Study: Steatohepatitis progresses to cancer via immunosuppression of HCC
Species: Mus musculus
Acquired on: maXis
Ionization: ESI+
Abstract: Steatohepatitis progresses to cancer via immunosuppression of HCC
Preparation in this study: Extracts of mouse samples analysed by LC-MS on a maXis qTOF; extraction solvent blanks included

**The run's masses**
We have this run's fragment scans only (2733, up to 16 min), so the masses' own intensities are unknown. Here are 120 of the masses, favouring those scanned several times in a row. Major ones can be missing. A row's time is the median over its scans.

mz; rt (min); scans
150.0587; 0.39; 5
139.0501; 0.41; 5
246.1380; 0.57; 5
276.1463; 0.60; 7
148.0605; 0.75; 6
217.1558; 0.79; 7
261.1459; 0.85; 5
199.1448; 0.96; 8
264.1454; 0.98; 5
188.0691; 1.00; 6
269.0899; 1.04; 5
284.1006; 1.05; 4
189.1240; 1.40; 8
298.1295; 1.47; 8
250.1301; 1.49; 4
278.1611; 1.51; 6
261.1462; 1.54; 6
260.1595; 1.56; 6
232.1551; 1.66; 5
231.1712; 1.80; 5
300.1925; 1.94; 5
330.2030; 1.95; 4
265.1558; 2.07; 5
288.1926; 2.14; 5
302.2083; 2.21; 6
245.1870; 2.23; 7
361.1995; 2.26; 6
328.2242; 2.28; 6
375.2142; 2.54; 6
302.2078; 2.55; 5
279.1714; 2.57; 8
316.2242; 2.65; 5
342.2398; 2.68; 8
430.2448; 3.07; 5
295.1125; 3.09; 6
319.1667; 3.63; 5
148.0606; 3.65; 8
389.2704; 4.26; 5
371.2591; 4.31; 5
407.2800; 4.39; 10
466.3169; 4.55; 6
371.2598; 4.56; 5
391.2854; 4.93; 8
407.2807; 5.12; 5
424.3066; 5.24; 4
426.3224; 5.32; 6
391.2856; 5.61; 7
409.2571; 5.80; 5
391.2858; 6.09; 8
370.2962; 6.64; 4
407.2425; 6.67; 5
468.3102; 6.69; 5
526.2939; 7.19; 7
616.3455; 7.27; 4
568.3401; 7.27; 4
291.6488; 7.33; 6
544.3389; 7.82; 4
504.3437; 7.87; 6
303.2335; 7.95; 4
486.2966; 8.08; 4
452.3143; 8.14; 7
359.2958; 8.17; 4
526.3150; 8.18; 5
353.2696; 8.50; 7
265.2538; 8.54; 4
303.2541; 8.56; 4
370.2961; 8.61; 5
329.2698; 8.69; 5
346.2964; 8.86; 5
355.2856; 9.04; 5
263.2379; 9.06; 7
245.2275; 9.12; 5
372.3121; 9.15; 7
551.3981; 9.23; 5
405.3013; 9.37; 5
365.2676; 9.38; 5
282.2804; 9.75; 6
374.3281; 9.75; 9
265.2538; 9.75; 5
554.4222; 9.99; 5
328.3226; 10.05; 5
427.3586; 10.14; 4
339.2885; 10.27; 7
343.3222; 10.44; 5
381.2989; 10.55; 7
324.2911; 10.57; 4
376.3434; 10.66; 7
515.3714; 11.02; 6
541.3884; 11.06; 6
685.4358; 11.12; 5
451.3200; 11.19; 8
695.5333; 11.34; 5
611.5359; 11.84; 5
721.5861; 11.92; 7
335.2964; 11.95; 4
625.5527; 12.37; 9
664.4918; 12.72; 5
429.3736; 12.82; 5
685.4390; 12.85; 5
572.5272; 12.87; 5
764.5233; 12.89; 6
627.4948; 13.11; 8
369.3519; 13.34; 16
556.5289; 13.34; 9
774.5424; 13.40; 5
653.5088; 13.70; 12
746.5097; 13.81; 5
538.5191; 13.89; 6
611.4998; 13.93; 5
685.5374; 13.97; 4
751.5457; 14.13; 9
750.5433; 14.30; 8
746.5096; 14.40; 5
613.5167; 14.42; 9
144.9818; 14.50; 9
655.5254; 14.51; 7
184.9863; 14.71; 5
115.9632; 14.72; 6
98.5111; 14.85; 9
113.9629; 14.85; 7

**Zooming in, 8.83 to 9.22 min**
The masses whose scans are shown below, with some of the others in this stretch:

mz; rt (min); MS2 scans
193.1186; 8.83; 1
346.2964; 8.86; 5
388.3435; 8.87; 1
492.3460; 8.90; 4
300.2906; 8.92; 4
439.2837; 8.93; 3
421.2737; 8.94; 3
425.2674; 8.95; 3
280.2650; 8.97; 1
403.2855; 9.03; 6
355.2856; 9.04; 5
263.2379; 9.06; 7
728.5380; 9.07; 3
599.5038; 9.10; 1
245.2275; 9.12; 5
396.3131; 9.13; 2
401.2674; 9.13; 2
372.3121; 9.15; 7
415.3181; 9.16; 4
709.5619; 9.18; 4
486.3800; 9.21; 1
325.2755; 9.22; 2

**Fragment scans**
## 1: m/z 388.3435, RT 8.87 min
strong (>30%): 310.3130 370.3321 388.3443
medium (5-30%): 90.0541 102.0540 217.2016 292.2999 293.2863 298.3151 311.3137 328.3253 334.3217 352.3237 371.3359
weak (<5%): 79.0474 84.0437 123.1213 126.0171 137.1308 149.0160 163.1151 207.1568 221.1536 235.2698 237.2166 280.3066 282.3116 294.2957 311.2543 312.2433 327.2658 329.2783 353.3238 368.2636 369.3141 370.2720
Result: Ion C22H46NO4+, likely [M+H]+ of C22H45NO4; structure open. A better scan would help confirm this. Confidence 0.76.
Peak assignments: 388.3443 precursor; 370.3321 C22H44NO3+ (loss of H2O); 292.2999 C20H38N+; 102.0540 C4H8NO2+; 90.0541 C3H8NO2+

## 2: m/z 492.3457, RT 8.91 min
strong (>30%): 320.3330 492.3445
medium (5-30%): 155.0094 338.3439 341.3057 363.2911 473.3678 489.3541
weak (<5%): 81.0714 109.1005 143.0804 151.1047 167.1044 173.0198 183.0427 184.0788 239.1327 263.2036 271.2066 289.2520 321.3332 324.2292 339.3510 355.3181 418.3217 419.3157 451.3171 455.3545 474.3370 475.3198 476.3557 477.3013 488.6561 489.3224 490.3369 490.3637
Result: Likely the lipid LPE O-20:2 (C25H50NO6P, [M+H]+). Confidence 0.75.
Peak assignments: 492.3445 precursor; 475.3198 C25H48O6P+ (loss of NH3); 474.3370 C25H49NO5P+ (loss of H2O); 451.3171 C23H48O6P+ (loss of C2H3N); 363.2911 C23H39O3+; 355.3181 C22H43O3+; 341.3057 C21H41O3+; 338.3439 C22H44NO+; 324.2292 C15H35NO4P+; 320.3330 C22H42N+; 173.0198 C3H10O6P+; 155.0094 C3H8O5P+; 109.1005 C8H13+

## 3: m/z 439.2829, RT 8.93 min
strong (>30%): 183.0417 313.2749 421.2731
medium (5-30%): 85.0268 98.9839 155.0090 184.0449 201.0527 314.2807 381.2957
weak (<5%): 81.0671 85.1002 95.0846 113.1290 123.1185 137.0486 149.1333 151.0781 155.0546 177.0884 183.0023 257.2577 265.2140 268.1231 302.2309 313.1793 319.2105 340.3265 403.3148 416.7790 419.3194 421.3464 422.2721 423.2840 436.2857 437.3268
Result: [M+H]+ of C21H43O7P; a weak lead is CCCCCCCCCCCCCCCC(=O)OCC(O)COP(=O)(O)OCC or something close to it. Confidence 0.61.
Peak assignments: 421.2731 C21H42O6P+ (loss of H2O); 313.2749 C19H37O3+; 201.0527 C5H14O6P+; 183.0417 C5H12O5P+; 98.9839 H4O4P+

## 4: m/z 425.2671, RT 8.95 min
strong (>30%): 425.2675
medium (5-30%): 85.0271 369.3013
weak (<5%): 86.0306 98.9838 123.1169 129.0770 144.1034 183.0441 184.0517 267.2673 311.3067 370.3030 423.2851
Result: Tentative composition C25H38NaO4+. Another ion of the same compound would help confirm this. Confidence 0.80.
Peak assignments: 425.2675 precursor; 267.2673 C18H35O+; 183.0441 C12H7O2+; 85.0271 C2H6NaO2+

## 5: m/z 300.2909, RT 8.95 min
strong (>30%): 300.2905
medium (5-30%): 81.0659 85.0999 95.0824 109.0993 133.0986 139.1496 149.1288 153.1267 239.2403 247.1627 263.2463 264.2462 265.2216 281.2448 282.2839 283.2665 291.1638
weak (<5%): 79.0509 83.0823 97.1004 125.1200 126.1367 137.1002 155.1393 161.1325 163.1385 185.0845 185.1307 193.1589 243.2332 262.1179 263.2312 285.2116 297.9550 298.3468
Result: The ion is C18H38NO2+.

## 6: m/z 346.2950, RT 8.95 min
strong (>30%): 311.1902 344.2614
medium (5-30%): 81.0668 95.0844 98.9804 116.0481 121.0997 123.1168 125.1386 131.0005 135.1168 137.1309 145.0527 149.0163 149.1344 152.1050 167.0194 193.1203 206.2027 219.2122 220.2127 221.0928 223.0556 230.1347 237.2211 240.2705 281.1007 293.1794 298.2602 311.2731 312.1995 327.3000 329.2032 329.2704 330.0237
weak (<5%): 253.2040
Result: The ion is C19H40NO4+. A better scan would help confirm this. Some main peaks are unassigned, so the spectrum may be mixed.

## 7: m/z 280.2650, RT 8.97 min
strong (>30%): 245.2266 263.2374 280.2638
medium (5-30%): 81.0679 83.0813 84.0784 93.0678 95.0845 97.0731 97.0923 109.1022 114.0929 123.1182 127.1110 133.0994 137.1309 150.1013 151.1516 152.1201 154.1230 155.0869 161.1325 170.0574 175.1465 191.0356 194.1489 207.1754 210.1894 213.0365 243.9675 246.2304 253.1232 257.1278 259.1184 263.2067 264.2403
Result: Tentatively the lipid FA 18:2 amide (C18H33NO, [M+H]+).

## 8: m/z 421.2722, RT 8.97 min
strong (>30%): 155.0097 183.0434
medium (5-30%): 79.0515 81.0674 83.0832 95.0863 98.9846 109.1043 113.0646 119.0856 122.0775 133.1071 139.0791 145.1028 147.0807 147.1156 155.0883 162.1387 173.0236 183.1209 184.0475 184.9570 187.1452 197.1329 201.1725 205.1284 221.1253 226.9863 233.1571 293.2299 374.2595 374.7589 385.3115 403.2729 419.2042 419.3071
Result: Appears at about the same time as scan 3, and together they fit one molecule, C21H43O7P, as [M+H]+ there and [M+H-H2O]+ here. So this ion is probably C21H42O6P+.

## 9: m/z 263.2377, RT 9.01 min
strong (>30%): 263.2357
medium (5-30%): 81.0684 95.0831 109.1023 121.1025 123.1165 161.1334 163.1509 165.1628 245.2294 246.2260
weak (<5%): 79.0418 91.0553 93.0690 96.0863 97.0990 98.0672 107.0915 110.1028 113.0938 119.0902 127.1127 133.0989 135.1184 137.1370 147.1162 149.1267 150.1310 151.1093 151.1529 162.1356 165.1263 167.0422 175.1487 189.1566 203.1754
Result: The ion is C18H31O+. A better scan would help confirm this.

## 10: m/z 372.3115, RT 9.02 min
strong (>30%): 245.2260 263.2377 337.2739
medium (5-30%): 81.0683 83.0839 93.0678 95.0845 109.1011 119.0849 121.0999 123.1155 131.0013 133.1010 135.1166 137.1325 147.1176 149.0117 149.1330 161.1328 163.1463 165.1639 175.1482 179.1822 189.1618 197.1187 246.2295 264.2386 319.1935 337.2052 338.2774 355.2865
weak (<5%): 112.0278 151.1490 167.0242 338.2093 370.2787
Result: Ion C21H42NO4+, likely [M+NH4]+ of C21H38O4; structure open. Confidence 0.98.
Peak assignments: 355.2865 C21H39O4+ (loss of NH3); 337.2739 C21H37O3+ (loss of H2O + NH3); 263.2377 C18H31O+; 245.2260 C18H29+; 175.1482 C13H19+; 165.1639 C12H21+; 161.1328 C12H17+; 151.1490 C11H19+; 149.1330 C11H17+; 147.1176 C11H15+; 137.1325 C10H17+; 135.1166 C10H15+; 133.1010 C10H13+; 121.0999 C9H13+; 119.0849 C9H11+; 109.1011 C8H13+; 95.0845 C7H11+

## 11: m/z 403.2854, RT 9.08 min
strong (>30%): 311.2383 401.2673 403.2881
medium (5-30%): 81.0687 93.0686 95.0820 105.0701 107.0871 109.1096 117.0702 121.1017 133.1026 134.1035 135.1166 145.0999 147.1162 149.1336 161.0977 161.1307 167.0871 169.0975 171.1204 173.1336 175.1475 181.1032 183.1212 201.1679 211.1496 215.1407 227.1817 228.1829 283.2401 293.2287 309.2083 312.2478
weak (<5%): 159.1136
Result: Small ions: 173.1336 C13H17+, 147.1162 C11H15+, 135.1166 C10H15+, 121.1017 C9H13+, 117.0702 C9H9+, 105.0701 C8H9+. No confident formula. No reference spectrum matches.

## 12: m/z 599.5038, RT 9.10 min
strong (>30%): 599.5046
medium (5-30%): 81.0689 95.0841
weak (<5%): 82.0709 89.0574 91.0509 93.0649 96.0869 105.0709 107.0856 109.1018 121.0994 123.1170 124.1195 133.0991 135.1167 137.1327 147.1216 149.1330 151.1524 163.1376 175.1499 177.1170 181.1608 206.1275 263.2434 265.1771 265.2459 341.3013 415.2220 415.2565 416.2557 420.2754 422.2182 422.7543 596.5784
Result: Tentative composition C39H67O4+.

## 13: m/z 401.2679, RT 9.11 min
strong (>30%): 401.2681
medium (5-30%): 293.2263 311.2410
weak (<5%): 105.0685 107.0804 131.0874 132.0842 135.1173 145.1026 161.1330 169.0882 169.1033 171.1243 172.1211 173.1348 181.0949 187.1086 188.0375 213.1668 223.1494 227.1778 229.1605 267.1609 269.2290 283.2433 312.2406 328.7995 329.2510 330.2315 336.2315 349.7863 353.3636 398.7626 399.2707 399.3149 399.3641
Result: Tentative composition C25H37O4+. A better scan would help confirm this.

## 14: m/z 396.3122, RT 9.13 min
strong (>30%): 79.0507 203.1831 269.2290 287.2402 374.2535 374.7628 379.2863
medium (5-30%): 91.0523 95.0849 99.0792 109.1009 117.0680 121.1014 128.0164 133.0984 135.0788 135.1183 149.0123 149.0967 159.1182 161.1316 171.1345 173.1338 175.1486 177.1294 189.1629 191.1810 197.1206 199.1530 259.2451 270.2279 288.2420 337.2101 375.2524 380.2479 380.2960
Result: Tentative composition C23H42NO4+. A better scan would help confirm this. Some main peaks are unassigned, so the spectrum may be mixed.

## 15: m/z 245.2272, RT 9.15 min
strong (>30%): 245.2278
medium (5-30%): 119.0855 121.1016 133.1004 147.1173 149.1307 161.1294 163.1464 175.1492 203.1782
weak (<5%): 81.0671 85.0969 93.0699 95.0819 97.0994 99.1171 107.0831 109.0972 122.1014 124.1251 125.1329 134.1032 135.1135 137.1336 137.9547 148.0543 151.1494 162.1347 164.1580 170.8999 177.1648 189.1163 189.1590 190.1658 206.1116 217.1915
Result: Tentative composition C18H29+. A better scan would help confirm this.

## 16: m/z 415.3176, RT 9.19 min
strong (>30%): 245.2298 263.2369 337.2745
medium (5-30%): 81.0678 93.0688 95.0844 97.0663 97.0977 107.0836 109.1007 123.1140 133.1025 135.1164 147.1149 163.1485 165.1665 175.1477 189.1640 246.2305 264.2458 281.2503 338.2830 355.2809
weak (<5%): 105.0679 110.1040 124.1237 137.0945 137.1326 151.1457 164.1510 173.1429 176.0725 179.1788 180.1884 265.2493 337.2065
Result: Small ions: 163.1485 C12H19+, 135.1164 C10H15+, 109.1007 C8H13+. No confident formula. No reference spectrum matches.

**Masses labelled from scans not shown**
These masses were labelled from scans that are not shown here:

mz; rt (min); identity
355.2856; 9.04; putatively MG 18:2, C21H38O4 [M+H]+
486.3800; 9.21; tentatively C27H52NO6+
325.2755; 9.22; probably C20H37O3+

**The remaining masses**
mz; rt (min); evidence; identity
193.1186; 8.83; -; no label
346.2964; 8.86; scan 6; probably C19H40NO4+ (the spectrum may be mixed)
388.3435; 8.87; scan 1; probably C22H45NO4 [M+H]+
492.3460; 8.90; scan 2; likely LPE O-20:2, C25H50NO6P [M+H]+
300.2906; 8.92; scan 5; probably C18H38NO2+
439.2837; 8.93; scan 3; tentatively CCCCCCCCCCCCCCCC(=O)OCC(O)COP(=O)(O)OCC or an isomer, C21H43O7P [M+H]+
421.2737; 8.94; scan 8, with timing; probably [M+H-H2O]+ of the molecule that gives 439.2837 (tentatively CCCCCCCCCCCCCCCC(=O)OCC(O)COP(=O)(O)OCC or an isomer)
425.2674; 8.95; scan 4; tentatively C25H38NaO4+
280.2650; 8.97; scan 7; tentatively FA 18:2 amide, C18H33NO [M+H]+
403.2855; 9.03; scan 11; no label
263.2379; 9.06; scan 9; probably C18H31O+
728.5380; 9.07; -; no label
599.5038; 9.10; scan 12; tentatively C39H67O4+
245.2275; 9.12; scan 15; tentatively C18H29+
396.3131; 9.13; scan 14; tentatively C23H42NO4+ (the spectrum may be mixed)
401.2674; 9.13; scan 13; tentatively C25H37O4+
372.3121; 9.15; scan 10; probably C21H38O4 [M+NH4]+
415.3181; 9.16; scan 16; no label
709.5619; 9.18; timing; probably [2M+H]+ of the molecule that gives 372.3121 (C21H38O4)

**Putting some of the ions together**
- At 8.93 min, 2 masses probably come from one molecule, tentatively CCCCCCCCCCCCCCCC(=O)OCC(O)COP(=O)(O)OCC or an isomer (C21H43O7P): 439.2837 [M+H]+ and 421.2737 [M+H-H2O]+.
- At 9.15 min, 2 masses probably come from one molecule, C21H38O4: 372.3121 [M+NH4]+ and 709.5619 [2M+H]+.